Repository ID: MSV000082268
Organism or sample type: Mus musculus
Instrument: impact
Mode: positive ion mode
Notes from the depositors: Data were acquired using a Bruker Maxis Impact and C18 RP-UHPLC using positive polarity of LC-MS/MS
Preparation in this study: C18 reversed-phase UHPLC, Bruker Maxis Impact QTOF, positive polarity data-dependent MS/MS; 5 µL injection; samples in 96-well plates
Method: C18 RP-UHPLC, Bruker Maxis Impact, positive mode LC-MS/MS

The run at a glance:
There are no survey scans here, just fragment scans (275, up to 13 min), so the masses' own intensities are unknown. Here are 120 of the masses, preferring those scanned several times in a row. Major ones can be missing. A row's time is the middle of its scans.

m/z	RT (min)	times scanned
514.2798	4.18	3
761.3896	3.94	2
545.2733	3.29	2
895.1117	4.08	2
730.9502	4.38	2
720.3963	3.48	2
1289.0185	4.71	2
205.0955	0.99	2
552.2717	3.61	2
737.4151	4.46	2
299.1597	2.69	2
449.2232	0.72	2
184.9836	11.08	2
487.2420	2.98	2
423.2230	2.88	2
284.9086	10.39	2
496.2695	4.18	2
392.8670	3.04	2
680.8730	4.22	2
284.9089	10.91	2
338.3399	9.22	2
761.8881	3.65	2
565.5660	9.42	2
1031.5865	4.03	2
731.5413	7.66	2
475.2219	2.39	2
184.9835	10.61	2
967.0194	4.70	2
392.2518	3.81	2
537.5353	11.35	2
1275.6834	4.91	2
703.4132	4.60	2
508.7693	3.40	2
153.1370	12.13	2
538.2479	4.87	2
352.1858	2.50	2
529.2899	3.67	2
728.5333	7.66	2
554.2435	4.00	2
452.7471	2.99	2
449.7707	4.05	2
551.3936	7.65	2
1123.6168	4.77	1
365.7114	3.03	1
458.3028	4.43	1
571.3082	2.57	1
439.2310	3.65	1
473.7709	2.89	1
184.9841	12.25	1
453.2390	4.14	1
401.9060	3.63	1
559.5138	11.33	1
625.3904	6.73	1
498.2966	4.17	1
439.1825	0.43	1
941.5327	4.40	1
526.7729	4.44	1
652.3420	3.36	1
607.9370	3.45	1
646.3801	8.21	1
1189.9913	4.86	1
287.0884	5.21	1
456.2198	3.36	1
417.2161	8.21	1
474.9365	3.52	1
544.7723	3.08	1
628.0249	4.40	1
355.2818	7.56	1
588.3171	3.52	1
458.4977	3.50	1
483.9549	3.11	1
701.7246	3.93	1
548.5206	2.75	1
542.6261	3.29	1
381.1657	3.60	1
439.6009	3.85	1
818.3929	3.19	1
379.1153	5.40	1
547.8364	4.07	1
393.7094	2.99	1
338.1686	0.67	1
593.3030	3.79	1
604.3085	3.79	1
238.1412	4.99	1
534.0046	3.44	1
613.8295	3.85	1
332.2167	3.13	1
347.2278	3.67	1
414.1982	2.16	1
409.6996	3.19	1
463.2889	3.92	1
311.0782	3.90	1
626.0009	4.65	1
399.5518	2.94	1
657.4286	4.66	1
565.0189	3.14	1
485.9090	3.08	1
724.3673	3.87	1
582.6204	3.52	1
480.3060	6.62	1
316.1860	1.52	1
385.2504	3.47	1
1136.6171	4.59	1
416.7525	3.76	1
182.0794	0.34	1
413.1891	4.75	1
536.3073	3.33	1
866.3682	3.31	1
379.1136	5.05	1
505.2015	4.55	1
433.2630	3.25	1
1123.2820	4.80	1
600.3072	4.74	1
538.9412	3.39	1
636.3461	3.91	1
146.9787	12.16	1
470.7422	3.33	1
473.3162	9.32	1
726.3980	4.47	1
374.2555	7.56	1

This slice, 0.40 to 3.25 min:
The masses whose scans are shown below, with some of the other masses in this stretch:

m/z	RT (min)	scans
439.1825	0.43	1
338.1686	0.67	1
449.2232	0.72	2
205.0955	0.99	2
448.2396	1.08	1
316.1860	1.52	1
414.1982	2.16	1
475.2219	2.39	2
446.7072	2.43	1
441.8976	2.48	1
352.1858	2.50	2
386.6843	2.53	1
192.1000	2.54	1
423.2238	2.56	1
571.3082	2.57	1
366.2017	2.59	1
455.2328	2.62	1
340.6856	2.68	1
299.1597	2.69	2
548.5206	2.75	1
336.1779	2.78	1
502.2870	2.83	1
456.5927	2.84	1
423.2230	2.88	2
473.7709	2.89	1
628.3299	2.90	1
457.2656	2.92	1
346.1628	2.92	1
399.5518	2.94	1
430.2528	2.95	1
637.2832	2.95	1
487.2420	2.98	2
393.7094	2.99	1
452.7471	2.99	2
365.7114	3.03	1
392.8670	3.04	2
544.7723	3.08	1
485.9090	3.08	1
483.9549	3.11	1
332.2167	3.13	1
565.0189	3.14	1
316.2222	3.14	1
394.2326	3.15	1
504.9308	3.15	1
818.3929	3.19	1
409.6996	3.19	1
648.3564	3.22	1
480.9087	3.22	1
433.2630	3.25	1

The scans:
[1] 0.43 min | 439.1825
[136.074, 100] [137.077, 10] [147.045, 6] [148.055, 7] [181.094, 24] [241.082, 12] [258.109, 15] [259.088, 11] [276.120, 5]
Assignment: Tentatively Tyr-Gln-Glu, NC(=O)CCC(NC(=O)C(N)Cc1ccc(O)cc1)C(=O)NC(CCC(=O)O)C(=O)O or a related isomer (C19H26N4O8, [M+H]+). (p = 0.65)

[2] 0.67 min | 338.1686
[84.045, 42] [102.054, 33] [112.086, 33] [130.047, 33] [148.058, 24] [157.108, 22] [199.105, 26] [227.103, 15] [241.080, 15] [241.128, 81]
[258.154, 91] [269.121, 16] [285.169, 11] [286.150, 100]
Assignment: By mass alone: 102.054 C4H8NO2+. Ranked ion formulas (unconfirmed): C16H24N3O5+, score 0.31. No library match.

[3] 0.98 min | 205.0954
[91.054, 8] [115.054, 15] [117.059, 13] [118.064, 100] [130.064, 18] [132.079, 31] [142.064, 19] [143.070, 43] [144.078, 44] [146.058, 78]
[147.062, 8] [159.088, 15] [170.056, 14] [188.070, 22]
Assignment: Precursor loses C2H5NO2 to 130.064. C11H13N2O2+; most likely C11H12N2O2 as [M+H]+. No structure assigned. This scan alone may not settle the call. (p = 0.75).
Candidates for C11H12N2O2 [M+H]+, with the chance of each:
0.18 Tryptophan, NC(Cc1c[nH]c2ccccc12)C(=O)O
0.82 not listed

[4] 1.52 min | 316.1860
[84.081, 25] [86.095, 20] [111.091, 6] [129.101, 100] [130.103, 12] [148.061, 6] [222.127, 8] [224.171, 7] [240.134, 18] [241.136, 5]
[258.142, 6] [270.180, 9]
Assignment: By mass alone: 111.091 C6H11N2+, 86.095 C5H12N+. No formula scored well. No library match.

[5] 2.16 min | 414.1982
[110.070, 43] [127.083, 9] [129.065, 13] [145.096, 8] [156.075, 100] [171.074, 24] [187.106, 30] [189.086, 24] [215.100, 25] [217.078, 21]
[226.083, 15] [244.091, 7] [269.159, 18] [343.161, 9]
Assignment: By mass alone: 156.075 C6H10N3O2+. No formula scored well. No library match.

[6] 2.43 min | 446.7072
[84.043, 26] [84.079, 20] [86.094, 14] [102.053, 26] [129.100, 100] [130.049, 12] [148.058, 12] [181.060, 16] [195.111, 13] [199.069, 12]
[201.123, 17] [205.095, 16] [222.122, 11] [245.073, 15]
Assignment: By mass alone: 130.049 C5H8NO3+, 102.053 C4H8NO2+, 84.079 C5H10N+, 84.043 C4H6NO+. No formula scored well. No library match.

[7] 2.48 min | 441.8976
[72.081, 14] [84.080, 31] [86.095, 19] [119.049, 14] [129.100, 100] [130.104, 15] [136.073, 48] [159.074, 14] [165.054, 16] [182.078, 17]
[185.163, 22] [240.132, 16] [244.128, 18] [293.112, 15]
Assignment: By mass alone: 159.074 C6H11N2O3+, 86.095 C5H12N+, 84.080 C5H10N+, 72.081 C4H10N+. No formula scored well. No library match.

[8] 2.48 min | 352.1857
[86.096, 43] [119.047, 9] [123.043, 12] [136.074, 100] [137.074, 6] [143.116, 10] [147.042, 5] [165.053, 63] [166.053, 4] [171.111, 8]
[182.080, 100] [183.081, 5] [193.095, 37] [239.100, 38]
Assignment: Tentatively Leu-Gly-Tyr, CC(C)CC(N)C(=O)NCC(=O)NC(Cc1ccc(O)cc1)C(=O)O or a related isomer (C17H25N3O5, [M+H]+). (p = 0.51)

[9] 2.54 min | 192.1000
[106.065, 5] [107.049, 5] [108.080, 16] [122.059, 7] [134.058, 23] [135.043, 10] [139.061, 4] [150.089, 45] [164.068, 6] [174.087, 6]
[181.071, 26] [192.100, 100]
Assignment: Precursor loses C2H4 to 164.068, C2H2O to 150.089. Composition C11H14NO2+; not identified further.

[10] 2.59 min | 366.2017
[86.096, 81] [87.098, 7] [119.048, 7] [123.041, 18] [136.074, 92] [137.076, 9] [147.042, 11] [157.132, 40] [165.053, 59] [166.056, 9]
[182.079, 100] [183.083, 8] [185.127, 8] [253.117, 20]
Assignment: C18H28N3O5+; most likely C18H27N3O5 as [M+H]+. No structure assigned. (p = 1.00).
Candidates for C18H27N3O5 [M+H]+, with the chance of each:
0.07 Ile-Ala-Tyr, CCC(C)C(N)C(=O)NC(C)C(=O)NC(Cc1ccc(O)cc1)C(=O)O
0.06 Leu-Ala-Tyr, CC(C)CC(N)C(=O)NC(C)C(=O)NC(Cc1ccc(O)cc1)C(=O)O
0.87 not listed

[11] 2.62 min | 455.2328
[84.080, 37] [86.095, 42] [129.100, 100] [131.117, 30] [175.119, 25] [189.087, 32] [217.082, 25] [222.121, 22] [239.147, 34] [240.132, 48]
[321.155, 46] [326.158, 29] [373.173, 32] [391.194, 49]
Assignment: By mass alone: 86.095 C5H12N+, 84.080 C5H10N+. No formula scored well. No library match.

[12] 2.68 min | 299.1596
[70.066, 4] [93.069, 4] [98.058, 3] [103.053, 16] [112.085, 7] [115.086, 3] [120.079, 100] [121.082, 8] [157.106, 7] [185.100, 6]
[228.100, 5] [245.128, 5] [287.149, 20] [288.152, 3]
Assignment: By mass alone: 157.106 C6H13N4O+, 120.079 C8H10N+, 112.085 C5H10N3+, 103.053 C8H7+. Ranked ion formulas (unconfirmed): C15H19N6O+, score 0.33. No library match.

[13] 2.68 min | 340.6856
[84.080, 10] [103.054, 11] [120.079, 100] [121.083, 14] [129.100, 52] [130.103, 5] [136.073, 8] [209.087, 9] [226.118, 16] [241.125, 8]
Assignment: By mass alone: 120.079 C8H10N+, 103.054 C8H7+, 84.080 C5H10N+. No formula scored well. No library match.

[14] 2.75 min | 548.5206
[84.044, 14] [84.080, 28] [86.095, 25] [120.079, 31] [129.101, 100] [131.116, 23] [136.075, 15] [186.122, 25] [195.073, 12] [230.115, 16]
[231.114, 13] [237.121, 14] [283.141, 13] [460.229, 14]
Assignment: By mass alone: 136.075 C8H10NO+, 120.079 C8H10N+, 86.095 C5H12N+, 84.080 C5H10N+, 84.044 C4H6NO+. No formula scored well. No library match.

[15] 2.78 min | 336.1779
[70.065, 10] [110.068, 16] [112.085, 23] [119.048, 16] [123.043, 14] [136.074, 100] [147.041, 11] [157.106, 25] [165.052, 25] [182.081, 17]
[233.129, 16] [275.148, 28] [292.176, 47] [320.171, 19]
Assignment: By mass alone: 157.106 C6H13N4O+, 112.085 C5H10N3+. No formula scored well. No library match.

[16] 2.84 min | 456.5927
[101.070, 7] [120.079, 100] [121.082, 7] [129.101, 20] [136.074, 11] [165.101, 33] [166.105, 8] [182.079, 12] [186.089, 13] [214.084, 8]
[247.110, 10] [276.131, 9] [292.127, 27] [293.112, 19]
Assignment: By mass alone: 120.079 C8H10N+, 101.070 C4H9N2O+. No formula scored well. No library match.

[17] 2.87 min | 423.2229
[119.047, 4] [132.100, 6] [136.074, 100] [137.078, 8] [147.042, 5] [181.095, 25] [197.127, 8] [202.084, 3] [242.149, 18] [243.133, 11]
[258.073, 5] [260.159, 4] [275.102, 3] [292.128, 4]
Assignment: Tentative composition C20H31N4O6+. This scan alone may not settle the call. (p = 0.71).
Candidates for C20H30N4O6 [M+H]+, with the chance of each:
0.10 NCCCCN(CCCN)C(=O)C(Cc1ccc(O)cc1)NC(=O)C1OC1C(=O)O
0.07 Tyr-Gln-Leu, CC(C)CC(NC(=O)C(CCC(N)=O)NC(=O)C(N)Cc1ccc(O)cc1)C(=O)O
0.03 Gln-Tyr-Ile, CCC(C)C(NC(=O)C(Cc1ccc(O)cc1)NC(=O)C(N)CCC(N)=O)C(=O)O
0.80 not listed

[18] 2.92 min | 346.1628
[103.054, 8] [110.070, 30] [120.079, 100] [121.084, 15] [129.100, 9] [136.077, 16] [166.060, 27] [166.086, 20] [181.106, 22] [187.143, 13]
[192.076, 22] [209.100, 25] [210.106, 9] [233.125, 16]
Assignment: By mass alone: 120.079 C8H10N+, 103.054 C8H7+. No formula scored well. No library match.

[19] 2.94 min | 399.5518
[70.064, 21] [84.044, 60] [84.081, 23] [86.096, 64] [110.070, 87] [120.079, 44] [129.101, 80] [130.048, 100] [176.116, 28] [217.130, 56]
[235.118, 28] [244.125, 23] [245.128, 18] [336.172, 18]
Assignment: By mass alone: 130.048 C5H8NO3+, 120.079 C8H10N+, 86.096 C5H12N+, 84.081 C5H10N+, 84.044 C4H6NO+. No formula scored well. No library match.

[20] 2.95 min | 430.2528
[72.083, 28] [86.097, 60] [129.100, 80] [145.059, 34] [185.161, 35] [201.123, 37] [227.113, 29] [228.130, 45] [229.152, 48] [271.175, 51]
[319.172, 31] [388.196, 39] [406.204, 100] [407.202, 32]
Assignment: By mass alone: 145.059 C5H9N2O3+. No formula scored well. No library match.

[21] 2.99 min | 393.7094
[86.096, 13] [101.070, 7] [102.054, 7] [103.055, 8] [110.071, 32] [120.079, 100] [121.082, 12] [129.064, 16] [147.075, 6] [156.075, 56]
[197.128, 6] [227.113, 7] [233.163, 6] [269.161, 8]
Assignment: By mass alone: 129.064 C5H9N2O2+, 120.079 C8H10N+, 102.054 C4H8NO2+, 101.070 C4H9N2O+, 86.096 C5H12N+. No formula scored well. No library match.

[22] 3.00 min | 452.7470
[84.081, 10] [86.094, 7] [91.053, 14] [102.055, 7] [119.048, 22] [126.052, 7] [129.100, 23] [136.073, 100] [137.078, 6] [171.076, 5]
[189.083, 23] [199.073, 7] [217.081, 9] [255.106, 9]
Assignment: By mass alone: 91.053 C7H7+, 84.081 C5H10N+. No formula scored well. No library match.

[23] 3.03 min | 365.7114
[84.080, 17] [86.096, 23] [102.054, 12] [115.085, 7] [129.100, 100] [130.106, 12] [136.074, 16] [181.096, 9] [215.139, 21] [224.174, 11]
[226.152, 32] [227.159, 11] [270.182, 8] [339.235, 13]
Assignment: By mass alone: 115.085 C5H11N2O+, 102.054 C4H8NO2+, 86.096 C5H12N+, 84.080 C5H10N+. No formula scored well. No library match.

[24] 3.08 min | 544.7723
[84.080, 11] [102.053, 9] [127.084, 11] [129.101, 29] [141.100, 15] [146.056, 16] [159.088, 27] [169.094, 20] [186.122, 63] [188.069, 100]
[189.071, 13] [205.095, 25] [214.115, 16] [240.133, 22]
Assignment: By mass alone: 129.101 C6H13N2O+, 102.053 C4H8NO2+, 84.080 C5H10N+. No formula scored well. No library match.

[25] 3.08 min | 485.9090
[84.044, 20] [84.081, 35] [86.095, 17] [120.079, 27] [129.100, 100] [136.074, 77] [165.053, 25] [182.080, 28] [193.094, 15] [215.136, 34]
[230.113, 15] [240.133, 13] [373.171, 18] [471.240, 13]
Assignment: By mass alone: 86.095 C5H12N+, 84.044 C4H6NO+. No formula scored well. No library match.

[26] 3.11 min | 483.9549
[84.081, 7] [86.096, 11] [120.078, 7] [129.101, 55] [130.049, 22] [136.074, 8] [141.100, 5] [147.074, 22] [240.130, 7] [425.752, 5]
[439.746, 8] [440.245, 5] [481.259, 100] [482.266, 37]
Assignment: By mass alone: 147.074 C5H11N2O3+, 130.049 C5H8NO3+, 86.096 C5H12N+. No formula scored well. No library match.

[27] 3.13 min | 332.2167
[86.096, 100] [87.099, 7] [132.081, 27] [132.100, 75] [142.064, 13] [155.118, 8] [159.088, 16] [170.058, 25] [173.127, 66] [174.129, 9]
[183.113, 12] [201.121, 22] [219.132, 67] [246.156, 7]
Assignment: C15H30N3O5+; most likely C15H29N3O5 as [M+H]+. No structure assigned. (p = 0.95).
Candidates for C15H29N3O5 [M+H]+, with the chance of each:
0.11 Ile-Ser-Ile, CCC(C)C(N)C(=O)NC(CO)C(=O)NC(C(=O)O)C(C)CC
0.06 Leu-Ser-Leu, CC(C)CC(N)C(=O)NC(CO)C(=O)NC(CC(C)C)C(=O)O
0.04 Ile-Ser-Leu, CCC(C)C(N)C(=O)NC(CO)C(=O)NC(CC(C)C)C(=O)O
0.04 Leu-Ser-Ile, CCC(C)C(NC(=O)C(CO)NC(=O)C(N)CC(C)C)C(=O)O
0.75 not listed

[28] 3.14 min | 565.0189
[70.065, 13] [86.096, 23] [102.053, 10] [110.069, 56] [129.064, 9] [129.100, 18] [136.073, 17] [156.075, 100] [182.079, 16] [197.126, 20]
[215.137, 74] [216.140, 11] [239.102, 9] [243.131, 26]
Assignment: By mass alone: 129.064 C5H9N2O2+, 110.069 C5H8N3+, 102.053 C4H8NO2+, 86.096 C5H12N+, 70.065 C4H8N+. No formula scored well. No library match.

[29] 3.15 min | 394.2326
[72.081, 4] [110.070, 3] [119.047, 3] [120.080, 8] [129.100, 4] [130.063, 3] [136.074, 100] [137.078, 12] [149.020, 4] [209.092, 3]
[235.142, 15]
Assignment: C20H32N3O5+; most likely C20H31N3O5 as [M+H]+. No structure assigned. (p = 0.98).
Candidates for C20H31N3O5 [M+H]+, with the chance of each:
0.08 Tyr-Val-Ile, CCC(C)C(NC(=O)C(NC(=O)C(N)Cc1ccc(O)cc1)C(C)C)C(=O)O
0.07 Tyr-Val-Leu, CC(C)CC(NC(=O)C(NC(=O)C(N)Cc1ccc(O)cc1)C(C)C)C(=O)O
0.85 not listed

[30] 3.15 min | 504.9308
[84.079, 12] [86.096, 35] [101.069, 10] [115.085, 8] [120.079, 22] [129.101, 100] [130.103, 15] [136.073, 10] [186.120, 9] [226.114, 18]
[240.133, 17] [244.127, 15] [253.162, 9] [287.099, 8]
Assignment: By mass alone: 120.079 C8H10N+, 115.085 C5H11N2O+, 101.069 C4H9N2O+, 86.096 C5H12N+, 84.079 C5H10N+. No formula scored well. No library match.

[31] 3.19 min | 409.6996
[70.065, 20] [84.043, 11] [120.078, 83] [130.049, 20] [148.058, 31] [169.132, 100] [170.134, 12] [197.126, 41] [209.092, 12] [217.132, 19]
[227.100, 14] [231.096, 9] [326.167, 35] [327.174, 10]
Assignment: By mass alone: 169.132 C9H17N2O+, 130.049 C5H8NO3+, 70.065 C4H8N+. No formula scored well. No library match.

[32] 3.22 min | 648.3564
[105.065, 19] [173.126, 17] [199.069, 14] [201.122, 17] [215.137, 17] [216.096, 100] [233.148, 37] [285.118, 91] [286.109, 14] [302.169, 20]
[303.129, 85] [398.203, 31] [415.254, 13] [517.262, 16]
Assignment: C27H50N7O11+; most likely C27H49N7O11 as [M+H]+. No structure assigned. (p = 0.80)

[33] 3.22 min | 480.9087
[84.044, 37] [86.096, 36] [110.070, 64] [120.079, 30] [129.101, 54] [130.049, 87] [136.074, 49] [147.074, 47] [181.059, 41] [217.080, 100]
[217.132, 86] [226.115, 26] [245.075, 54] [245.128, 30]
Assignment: By mass alone: 147.074 C5H11N2O3+, 130.049 C5H8NO3+, 120.079 C8H10N+, 86.096 C5H12N+, 84.044 C4H6NO+. No formula scored well. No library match.

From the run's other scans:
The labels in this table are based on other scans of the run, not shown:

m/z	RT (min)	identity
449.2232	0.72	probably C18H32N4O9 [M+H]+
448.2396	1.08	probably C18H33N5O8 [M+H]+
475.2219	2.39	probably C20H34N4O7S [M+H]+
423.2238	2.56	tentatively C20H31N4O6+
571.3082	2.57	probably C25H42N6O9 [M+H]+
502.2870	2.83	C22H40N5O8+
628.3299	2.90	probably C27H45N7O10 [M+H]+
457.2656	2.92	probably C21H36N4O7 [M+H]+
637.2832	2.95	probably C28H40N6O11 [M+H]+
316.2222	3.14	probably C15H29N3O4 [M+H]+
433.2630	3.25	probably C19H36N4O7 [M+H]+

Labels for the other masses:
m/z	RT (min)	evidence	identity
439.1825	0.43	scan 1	tentatively Tyr-Gln-Glu or an isomer, C19H26N4O8 [M+H]+
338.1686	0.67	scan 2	unassigned
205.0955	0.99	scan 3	probably C11H12N2O2 [M+H]+
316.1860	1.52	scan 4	unassigned
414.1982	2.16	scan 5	unassigned
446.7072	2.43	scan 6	unassigned
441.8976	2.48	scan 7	unassigned
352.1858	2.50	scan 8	tentatively Leu-Gly-Tyr or an isomer, C17H25N3O5 [M+H]+
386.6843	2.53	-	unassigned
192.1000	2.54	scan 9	probably C11H14NO2+
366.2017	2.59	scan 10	probably C18H27N3O5 [M+H]+
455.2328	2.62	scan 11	unassigned
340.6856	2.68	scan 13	unassigned
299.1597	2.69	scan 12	unassigned
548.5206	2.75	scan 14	unassigned
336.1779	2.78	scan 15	unassigned
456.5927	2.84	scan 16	unassigned
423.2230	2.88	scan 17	tentatively C20H31N4O6+
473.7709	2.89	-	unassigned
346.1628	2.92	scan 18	unassigned
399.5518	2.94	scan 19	unassigned
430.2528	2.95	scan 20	unassigned
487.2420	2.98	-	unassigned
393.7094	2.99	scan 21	unassigned
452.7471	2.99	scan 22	unassigned
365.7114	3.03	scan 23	unassigned
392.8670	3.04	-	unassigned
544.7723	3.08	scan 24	unassigned
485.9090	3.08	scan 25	unassigned
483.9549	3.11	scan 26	unassigned
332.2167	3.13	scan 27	probably C15H29N3O5 [M+H]+
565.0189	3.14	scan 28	unassigned
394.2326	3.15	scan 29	probably C20H31N3O5 [M+H]+
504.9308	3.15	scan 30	unassigned
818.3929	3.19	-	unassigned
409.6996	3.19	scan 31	unassigned
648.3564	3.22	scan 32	probably C27H49N7O11 [M+H]+
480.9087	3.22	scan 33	unassigned